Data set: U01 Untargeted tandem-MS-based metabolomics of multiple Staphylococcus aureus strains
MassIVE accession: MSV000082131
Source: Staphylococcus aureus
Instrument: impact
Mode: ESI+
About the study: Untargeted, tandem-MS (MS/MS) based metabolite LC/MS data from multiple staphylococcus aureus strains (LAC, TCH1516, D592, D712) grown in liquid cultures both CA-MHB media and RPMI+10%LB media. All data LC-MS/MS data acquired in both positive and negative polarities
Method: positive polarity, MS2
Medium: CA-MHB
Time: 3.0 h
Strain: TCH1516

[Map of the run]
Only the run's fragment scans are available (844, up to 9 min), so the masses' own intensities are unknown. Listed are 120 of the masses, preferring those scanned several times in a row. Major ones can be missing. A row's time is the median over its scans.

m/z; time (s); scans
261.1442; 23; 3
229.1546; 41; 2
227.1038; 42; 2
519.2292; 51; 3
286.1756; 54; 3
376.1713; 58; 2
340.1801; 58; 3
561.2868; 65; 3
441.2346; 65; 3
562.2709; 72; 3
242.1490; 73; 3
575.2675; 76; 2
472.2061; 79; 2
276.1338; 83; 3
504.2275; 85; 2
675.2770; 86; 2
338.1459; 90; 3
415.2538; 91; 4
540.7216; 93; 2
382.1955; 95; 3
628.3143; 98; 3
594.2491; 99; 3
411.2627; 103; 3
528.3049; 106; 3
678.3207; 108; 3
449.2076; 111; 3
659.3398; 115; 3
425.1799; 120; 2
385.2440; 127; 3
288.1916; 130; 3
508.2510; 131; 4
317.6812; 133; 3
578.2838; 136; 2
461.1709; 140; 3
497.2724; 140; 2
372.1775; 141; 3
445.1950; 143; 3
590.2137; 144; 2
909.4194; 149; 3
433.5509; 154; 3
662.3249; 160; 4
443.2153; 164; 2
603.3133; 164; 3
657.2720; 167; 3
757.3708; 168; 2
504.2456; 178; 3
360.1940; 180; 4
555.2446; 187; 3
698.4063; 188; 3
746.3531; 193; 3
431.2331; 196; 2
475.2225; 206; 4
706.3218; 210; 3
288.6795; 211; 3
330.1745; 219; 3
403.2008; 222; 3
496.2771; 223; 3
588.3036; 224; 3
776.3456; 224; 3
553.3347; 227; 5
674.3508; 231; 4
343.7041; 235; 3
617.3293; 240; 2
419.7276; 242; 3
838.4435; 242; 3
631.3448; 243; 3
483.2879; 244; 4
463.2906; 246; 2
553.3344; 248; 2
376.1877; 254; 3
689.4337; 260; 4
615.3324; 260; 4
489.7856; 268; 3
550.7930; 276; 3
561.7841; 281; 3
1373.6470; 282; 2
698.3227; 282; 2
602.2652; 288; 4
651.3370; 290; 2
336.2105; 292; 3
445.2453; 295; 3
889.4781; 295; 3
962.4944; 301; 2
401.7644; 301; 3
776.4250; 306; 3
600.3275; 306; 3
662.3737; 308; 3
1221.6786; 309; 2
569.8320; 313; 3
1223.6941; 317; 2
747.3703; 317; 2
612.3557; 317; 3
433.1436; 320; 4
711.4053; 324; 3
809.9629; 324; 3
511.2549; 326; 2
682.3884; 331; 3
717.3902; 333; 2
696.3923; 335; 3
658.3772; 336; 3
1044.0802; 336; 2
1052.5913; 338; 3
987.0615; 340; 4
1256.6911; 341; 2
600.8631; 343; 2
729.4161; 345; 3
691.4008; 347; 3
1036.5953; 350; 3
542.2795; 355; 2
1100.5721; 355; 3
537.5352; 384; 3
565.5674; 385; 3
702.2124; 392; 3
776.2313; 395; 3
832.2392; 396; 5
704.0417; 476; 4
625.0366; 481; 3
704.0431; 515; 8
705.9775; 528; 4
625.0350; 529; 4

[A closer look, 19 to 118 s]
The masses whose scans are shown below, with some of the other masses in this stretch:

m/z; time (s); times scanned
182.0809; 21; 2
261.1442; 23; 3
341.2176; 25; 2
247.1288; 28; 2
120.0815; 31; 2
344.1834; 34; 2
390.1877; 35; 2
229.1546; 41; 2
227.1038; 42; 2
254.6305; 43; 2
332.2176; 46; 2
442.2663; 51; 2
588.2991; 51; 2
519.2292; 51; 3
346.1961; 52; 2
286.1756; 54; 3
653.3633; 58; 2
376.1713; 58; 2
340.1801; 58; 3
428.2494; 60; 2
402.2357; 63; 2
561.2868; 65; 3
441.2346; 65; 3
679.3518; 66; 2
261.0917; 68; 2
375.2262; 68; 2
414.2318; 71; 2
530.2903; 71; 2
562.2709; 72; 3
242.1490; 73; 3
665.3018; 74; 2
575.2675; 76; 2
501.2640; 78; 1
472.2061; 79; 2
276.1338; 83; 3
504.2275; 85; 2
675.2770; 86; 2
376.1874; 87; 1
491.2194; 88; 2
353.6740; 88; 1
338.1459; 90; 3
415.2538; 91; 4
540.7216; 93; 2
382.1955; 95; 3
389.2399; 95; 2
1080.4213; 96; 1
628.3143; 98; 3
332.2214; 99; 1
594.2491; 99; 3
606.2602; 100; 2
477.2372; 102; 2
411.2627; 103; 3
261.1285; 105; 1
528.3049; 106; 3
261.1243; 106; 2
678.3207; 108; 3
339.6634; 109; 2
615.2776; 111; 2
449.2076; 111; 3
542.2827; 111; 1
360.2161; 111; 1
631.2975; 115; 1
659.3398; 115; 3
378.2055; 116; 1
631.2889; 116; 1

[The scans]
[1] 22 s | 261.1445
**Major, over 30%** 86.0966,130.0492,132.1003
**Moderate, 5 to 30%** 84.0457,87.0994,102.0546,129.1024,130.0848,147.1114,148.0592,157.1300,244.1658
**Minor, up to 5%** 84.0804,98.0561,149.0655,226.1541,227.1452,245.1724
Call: Likely formula C11H20N2O5 ([M+H]+, ion C11H21N2O5+).
Ranked candidates for C11H20N2O5 [M+H]+: gamma-Glutamylleucine, CC(C)CC(NC(=O)CCC(N)C(=O)O)C(=O)O 0.22; gamma-Glu-Ile, CCC(C)C(NC(=O)CCC(N)C(=O)O)C(=O)O 0.09; 2-[[(4S)-4-amino-4-carboxybutanoyl]amino]hexanoic acid, CCCCC(NC(=O)CCC(N)C(=O)O)C(=O)O 0.05; Glu-Leu, CC(C)CC(NC(=O)C(N)CCC(=O)O)C(=O)O 0.04; other 0.60
Peak assignments: 148.0592: C5H10NO4+; 147.1114: C6H15N2O2+; 132.1003: C6H14NO2+; 130.0848: C6H12NO2+; 130.0492: C5H8NO3+; 129.1024: C6H13N2O+; 102.0546: C4H8NO2+; 86.0966: C5H12N+

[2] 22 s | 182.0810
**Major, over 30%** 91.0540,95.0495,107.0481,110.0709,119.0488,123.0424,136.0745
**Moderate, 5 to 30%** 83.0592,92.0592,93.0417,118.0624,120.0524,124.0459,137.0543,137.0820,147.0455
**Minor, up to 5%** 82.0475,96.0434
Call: Tentative: Tyrosine (C9H11NO3, [M+H]+), c1(O)ccc(CC(N)C(=O)O)cc1, or a close isomer.
Peak assignments: 136.0745: C8H10NO+ (loss of CH2O2); 123.0424: C7H7O2+ (loss of C2H5NO); 119.0488: C8H7O+ (loss of CH5NO2); 107.0481: C7H7O+ (loss of C2H5NO2); 95.0495: C6H7O+ (loss of C3H5NO2); 91.0540: C7H7+ (loss of C2H5NO3)

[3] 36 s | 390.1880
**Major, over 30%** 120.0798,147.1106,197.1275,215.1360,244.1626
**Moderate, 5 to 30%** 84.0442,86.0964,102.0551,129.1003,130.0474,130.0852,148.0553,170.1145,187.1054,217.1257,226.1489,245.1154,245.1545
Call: Likely formula C16H27N3O8 ([M+H]+, ion C16H28N3O8+).
Peak assignments: 245.1154: C15H17O3+; 244.1626: C11H22N3O3+; 215.1360: C10H19N2O3+; 197.1275: C10H17N2O2+; 187.1054: C8H15N2O3+; 147.1106: C6H15N2O2+; 130.0852: C6H12NO2+; 129.1003: C6H13N2O+; 120.0798: C8H10N+; 102.0551: C4H8NO2+; 86.0964: C5H12N+; 84.0442: C4H6NO+

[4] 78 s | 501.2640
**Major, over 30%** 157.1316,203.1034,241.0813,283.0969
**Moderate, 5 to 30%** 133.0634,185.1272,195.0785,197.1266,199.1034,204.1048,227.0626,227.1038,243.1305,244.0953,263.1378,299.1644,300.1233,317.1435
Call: Likely formula C21H36N6O8 ([M+H]+, ion C21H37N6O8+). Likely class: Polypeptides. A better scan would help confirm this.
Peak assignments: 317.1435: C12H21N4O6+; 283.0969: C6H15N6O7+; 263.1378: C14H19N2O3+; 244.0953: C14H14NO3+; 243.1305: C6H19N4O6+; 199.1034: C4H15N4O5+; 197.1266: C10H17N2O2+; 195.0785: C14H11O+; 185.1272: C9H17N2O2+; 133.0634: C9H9O+

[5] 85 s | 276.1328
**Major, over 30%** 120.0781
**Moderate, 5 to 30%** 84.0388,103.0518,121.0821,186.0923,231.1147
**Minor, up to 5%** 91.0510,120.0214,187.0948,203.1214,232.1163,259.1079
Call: Best ion formula, uncertain: C14H18N3O3+. Another ion of the same compound would help confirm this.

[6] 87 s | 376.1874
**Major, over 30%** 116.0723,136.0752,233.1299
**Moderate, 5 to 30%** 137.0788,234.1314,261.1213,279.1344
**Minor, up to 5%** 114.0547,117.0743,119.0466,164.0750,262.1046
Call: [M+H]+ of C19H25N3O5; a weak lead is Pro-Tyr-Pro, O=C(NC(Cc1ccc(O)cc1)C(=O)N1CCCC1C(=O)O)C1CCCN1 or something close to it.
Peak assignments: 279.1344: C14H19N2O4+ (loss of C5H7NO); 261.1213: C14H17N2O3+; 233.1299: C18H17+; 136.0752: C8H10NO+

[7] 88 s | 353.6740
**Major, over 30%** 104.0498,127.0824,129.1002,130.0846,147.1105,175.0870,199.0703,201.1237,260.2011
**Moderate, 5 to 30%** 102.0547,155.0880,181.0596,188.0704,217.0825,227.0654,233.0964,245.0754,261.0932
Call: By mass alone: 104.0498 C7H6N+, 102.0547 C4H8NO2+. No confident formula. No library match.

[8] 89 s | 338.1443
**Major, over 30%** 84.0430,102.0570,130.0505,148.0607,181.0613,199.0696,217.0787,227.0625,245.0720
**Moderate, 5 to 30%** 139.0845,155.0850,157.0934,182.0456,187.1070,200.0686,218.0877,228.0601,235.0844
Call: By mass alone: 155.0850 C12H11+. No confident formula. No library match.

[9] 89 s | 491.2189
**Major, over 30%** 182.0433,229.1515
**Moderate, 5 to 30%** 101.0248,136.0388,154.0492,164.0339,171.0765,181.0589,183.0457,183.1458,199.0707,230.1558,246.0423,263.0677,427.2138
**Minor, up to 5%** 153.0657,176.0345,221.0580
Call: Likely formula C20H34N4O8S ([M+H]+, ion C20H35N4O8S+).
Peak assignments: 427.2138: C19H31N4O7+ (loss of CH4OS); 246.0423: C9H12NO5S+; 199.0707: C8H11N2O4+; 182.0433: C8H8NO4+; 181.0589: C8H9N2O3+; 176.0345: C9H6NO3+; 171.0765: C7H11N2O3+; 164.0339: C8H6NO3+; 154.0492: C7H8NO3+; 136.0388: C7H6NO2+

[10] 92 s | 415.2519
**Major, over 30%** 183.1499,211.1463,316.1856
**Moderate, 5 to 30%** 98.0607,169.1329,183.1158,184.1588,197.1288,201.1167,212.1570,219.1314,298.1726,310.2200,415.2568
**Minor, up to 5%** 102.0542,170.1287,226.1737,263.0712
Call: Likely formula C19H34N4O6 ([M+H]+, ion C19H35N4O6+).
Ranked candidates for C19H34N4O6 [M+H]+: CC(C)CC(NC(=O)C1CCCN1C(=O)C(N)C(C)C)C(=O)NC(CO)C(=O)O (in silico) 0.07; CCC(C)C(NC(=O)C1CCCN1C(=O)C(N)C(C)C)C(=O)NC(CO)C(=O)O (in silico) 0.05; other 0.88
Peak assignments: 415.2568: C19H35N4O6+ (precursor); 316.1856: C14H26N3O5+ (loss of C5H9NO); 310.2200: C14H32NO6+; 298.1726: C14H24N3O4+; 219.1314: C9H19N2O4+; 211.1463: C16H19+; 197.1288: C10H17N2O2+; 183.1158: C14H15+; 170.1287: C8H16N3O+; 169.1329: C9H17N2O+; 102.0542: C4H8NO2+; 98.0607: C5H8NO+

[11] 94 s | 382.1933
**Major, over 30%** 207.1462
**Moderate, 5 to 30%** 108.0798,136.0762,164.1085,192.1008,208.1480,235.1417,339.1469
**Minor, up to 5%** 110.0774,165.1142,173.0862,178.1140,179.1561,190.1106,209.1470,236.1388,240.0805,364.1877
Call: Best ion formula, uncertain: C18H28N3O6+.
Peak assignments: 235.1417: C13H19N2O2+; 192.1008: C11H14NO2+; 136.0762: C8H10NO+; 108.0798: C7H10N+

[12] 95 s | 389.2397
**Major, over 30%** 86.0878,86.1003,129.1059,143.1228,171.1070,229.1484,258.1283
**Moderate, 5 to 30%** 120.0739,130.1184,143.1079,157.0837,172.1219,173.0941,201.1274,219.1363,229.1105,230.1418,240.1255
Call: Composition C17H33N4O6+; not identified further. A better scan would help confirm this. Some main peaks are unassigned, so the spectrum may be mixed.

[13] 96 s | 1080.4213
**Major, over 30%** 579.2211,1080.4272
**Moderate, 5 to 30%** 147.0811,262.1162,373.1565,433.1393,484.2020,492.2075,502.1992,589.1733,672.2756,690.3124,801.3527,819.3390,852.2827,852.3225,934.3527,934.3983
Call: No confident formula. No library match.

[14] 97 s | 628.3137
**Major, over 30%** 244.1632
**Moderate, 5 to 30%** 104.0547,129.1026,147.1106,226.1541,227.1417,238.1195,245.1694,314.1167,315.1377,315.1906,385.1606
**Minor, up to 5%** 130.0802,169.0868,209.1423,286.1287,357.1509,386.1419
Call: Likely formula C27H45N7O8S ([M+H]+, ion C27H46N7O8S+). A better scan would help confirm this.
Ranked candidates for C27H45N7O8S [M+H]+: CSCCC(NC(=O)C(C)NC(=O)C1CCC(=O)N1)C(=O)NC(C)C(=O)N1CCCC1C(=O)NC(CCCCN)C(=O)O (in silico) 0.18; other 0.82
Peak assignments: 244.1632: C11H22N3O3+; 227.1417: C16H19O+; 226.1541: C11H20N3O2+; 129.1026: C6H13N2O+

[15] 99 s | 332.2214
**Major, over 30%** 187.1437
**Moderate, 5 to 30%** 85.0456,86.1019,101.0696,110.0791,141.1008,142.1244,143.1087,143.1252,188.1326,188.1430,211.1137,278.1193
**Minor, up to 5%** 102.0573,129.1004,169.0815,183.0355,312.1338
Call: Best ion formula, uncertain: C20H30NO3+. Some main peaks are unassigned, so the spectrum may be mixed.

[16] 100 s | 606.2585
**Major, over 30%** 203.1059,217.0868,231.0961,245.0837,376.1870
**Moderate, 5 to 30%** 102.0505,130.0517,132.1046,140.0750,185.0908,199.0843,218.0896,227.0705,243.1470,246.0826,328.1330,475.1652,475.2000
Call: Likely formula C24H39N5O13 ([M+H]+, ion C24H40N5O13+). A better scan would help confirm this.
Peak assignments: 475.2000: C19H31N4O10+; 243.1470: C15H19N2O+; 231.0961: C9H15N2O5+; 227.0705: C14H11O3+; 203.1059: C13H15O2+; 185.0908: C8H13N2O3+

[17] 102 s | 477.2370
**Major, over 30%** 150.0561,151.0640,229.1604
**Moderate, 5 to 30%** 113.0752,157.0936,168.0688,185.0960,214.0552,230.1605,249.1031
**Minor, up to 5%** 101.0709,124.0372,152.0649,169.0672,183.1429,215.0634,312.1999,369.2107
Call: Likely formula C20H36N4O7S ([M+H]+, ion C20H37N4O7S+). A better scan would help confirm this.
Ranked candidates for C20H36N4O7S [M+H]+: CCC(C)C(NC(=O)C1CCCN1C(=O)C(CCS(C)=O)NC(=O)C(N)C(C)O)C(=O)O (in silico) 0.07; CC(C)CC(NC(=O)C1CCCN1C(=O)C(CCS(C)=O)NC(=O)C(N)C(C)O)C(=O)O (in silico) 0.03; other 0.90
Peak assignments: 229.1604: C13H25OS+; 185.0960: C13H13O+; 168.0688: C5H14NO3S+

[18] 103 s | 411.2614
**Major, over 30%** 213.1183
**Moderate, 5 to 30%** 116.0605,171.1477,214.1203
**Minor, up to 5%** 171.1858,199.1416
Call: [M+H]+ of C20H34N4O5; probably CC(C)C(N)C(=O)NC(C(=O)N1CCCC1C(=O)N1CCCC1C(=O)O)C(C)C or a near isomer.
Peak assignments: 213.1183: C5H17N4O5+; 171.1477: C9H19N2O+

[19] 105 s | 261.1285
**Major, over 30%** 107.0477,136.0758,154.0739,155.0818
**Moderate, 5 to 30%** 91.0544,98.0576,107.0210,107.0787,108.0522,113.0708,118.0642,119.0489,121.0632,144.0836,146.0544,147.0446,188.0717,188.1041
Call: By mass alone: 113.0708 C5H9N2O+, 91.0544 C7H7+. No confident formula. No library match.

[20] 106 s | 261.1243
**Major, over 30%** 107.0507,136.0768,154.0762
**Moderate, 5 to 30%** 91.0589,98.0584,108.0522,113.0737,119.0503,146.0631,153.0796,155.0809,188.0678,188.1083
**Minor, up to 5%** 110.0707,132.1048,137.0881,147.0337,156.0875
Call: Composition C14H17N2O3+; not identified further. A better scan would help confirm this.

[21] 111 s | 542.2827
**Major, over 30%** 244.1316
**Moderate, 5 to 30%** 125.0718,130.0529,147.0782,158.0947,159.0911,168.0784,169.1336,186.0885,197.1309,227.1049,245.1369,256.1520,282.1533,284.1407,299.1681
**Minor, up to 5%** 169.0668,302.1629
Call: Ranked ion formulas (unconfirmed): C29H40N3O7+, score 0.09. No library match.

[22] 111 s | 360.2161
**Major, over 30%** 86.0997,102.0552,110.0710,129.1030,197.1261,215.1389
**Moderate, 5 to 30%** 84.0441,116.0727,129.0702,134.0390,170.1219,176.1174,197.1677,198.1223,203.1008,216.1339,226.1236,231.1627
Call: Best ion formula, uncertain: C21H30NO4+. Some main peaks are unassigned, so the spectrum may be mixed.

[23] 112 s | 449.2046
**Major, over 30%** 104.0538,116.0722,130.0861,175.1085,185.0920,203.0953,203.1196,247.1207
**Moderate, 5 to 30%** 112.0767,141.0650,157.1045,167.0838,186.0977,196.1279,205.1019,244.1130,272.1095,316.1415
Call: Best ion formula, uncertain: C18H33N4O7S+.
Ranked candidates for C18H32N4O7S [M+H]+: CSCCC(NC(=O)C(NC(=O)C(N)C(C)O)C(C)O)C(=O)N1CCCC1C(=O)O 0.27; other 0.73
Peak assignments: 316.1415: C11H26NO7S+; 247.1207: C9H19N4O2S+; 203.1196: C9H19N2OS+; 203.0953: C7H15N4OS+; 196.1279: C6H18N3O4+; 185.0920: C8H13N2O3+; 157.1045: C9H17S+; 141.0650: C6H9N2O2+; 130.0861: C6H12NO2+

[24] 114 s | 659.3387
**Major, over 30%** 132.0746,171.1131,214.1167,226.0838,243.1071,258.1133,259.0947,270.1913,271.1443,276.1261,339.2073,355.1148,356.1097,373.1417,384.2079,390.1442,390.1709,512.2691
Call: Likely formula C27H46N8O11 ([M+H]+, ion C27H47N8O11+). A better scan would help confirm this.
Peak assignments: 390.1442: C10H24N5O11+; 270.1913: C12H24N5O2+; 214.1167: C9H16N3O3+; 171.1131: C8H15N2O2+

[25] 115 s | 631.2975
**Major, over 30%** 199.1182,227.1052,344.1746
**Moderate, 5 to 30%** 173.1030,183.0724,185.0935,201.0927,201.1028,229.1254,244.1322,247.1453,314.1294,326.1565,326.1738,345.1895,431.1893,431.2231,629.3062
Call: Likely formula C26H42N6O12 ([M+H]+, ion C26H43N6O12+). A better scan would help confirm this.
Peak assignments: 326.1738: C20H24NO3+; 247.1453: C19H19+; 244.1322: C15H18NO2+; 227.1052: C15H15O2+; 201.1028: C12H13N2O+; 199.1182: C8H15N4O2+; 173.1030: C6H13N4O2+

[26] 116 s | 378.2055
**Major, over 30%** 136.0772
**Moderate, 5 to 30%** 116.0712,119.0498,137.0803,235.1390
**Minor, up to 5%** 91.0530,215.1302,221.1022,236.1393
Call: Composition C19H28N3O5+; not identified further. Some main peaks are unassigned, so the spectrum may be mixed.

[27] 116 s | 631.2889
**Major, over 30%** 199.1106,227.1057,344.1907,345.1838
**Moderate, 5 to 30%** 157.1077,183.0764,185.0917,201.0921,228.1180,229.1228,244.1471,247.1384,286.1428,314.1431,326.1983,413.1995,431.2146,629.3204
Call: Likely formula C26H42N6O12 ([M+H]+, ion C26H43N6O12+). A better scan would help confirm this.
Peak assignments: 326.1983: C18H24N5O+; 286.1428: C17H20NO3+; 247.1384: C9H19N4O4+; 228.1180: C6H18N3O6+; 227.1057: C15H15O2+; 199.1106: C14H15O+; 185.0917: C8H13N2O3+; 183.0764: C8H11N2O3+; 157.1077: C6H13N4O+

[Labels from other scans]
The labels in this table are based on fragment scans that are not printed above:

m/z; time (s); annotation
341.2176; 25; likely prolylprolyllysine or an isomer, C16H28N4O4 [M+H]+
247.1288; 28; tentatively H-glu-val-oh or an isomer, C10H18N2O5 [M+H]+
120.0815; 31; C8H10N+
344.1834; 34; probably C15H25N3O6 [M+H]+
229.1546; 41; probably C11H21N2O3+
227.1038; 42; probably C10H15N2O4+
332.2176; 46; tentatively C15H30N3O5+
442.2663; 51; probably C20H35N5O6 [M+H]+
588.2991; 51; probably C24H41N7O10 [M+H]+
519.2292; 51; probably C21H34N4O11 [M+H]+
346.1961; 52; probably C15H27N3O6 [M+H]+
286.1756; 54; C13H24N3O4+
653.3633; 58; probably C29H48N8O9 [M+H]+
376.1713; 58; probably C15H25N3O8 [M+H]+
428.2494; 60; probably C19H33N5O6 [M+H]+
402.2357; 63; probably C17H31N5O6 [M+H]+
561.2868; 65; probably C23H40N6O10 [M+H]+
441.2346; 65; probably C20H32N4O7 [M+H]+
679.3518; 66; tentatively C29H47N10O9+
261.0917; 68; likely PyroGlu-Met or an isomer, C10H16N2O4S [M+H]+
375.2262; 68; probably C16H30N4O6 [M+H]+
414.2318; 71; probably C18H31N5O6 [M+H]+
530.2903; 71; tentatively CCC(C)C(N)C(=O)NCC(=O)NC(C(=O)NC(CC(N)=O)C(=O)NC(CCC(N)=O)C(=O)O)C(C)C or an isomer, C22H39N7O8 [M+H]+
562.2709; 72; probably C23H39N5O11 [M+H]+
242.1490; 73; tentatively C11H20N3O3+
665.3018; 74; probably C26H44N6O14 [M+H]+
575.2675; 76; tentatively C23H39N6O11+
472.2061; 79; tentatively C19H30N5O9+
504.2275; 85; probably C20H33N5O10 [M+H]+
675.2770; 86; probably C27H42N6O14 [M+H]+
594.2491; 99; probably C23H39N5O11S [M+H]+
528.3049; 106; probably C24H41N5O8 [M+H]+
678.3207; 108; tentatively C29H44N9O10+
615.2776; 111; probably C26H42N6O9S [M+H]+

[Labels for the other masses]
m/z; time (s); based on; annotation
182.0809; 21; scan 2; tentatively Tyrosine or an isomer, C9H11NO3 [M+H]+
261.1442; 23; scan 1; probably C11H20N2O5 [M+H]+
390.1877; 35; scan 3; probably C16H27N3O8 [M+H]+
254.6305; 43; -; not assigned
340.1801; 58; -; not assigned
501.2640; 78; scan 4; probably C21H36N6O8 [M+H]+
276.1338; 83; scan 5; tentatively C14H18N3O3+
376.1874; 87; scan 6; tentatively Pro-Tyr-Pro or an isomer, C19H25N3O5 [M+H]+
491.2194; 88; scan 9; probably C20H34N4O8S [M+H]+
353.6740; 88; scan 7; not assigned
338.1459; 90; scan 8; not assigned
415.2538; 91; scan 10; probably C19H34N4O6 [M+H]+
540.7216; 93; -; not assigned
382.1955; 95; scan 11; tentatively C18H28N3O6+
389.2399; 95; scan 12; probably C17H33N4O6+ (the spectrum may be mixed)
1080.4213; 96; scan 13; not assigned
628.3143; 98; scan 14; probably C27H45N7O8S [M+H]+
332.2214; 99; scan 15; tentatively C20H30NO3+ (the spectrum may be mixed)
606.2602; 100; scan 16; probably C24H39N5O13 [M+H]+
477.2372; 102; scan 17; probably C20H36N4O7S [M+H]+
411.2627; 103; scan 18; likely CC(C)C(N)C(=O)NC(C(=O)N1CCCC1C(=O)N1CCCC1C(=O)O)C(C)C or an isomer, C20H34N4O5 [M+H]+
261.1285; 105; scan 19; not assigned
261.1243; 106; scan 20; probably C14H17N2O3+
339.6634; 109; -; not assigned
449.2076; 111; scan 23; tentatively C18H33N4O7S+
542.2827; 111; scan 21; not assigned
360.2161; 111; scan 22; tentatively C21H30NO4+ (the spectrum may be mixed)
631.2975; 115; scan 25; probably C26H42N6O12 [M+H]+
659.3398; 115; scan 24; probably C27H46N8O11 [M+H]+
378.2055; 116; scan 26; probably C19H28N3O5+ (the spectrum may be mixed)
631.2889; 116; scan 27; probably C26H42N6O12 [M+H]+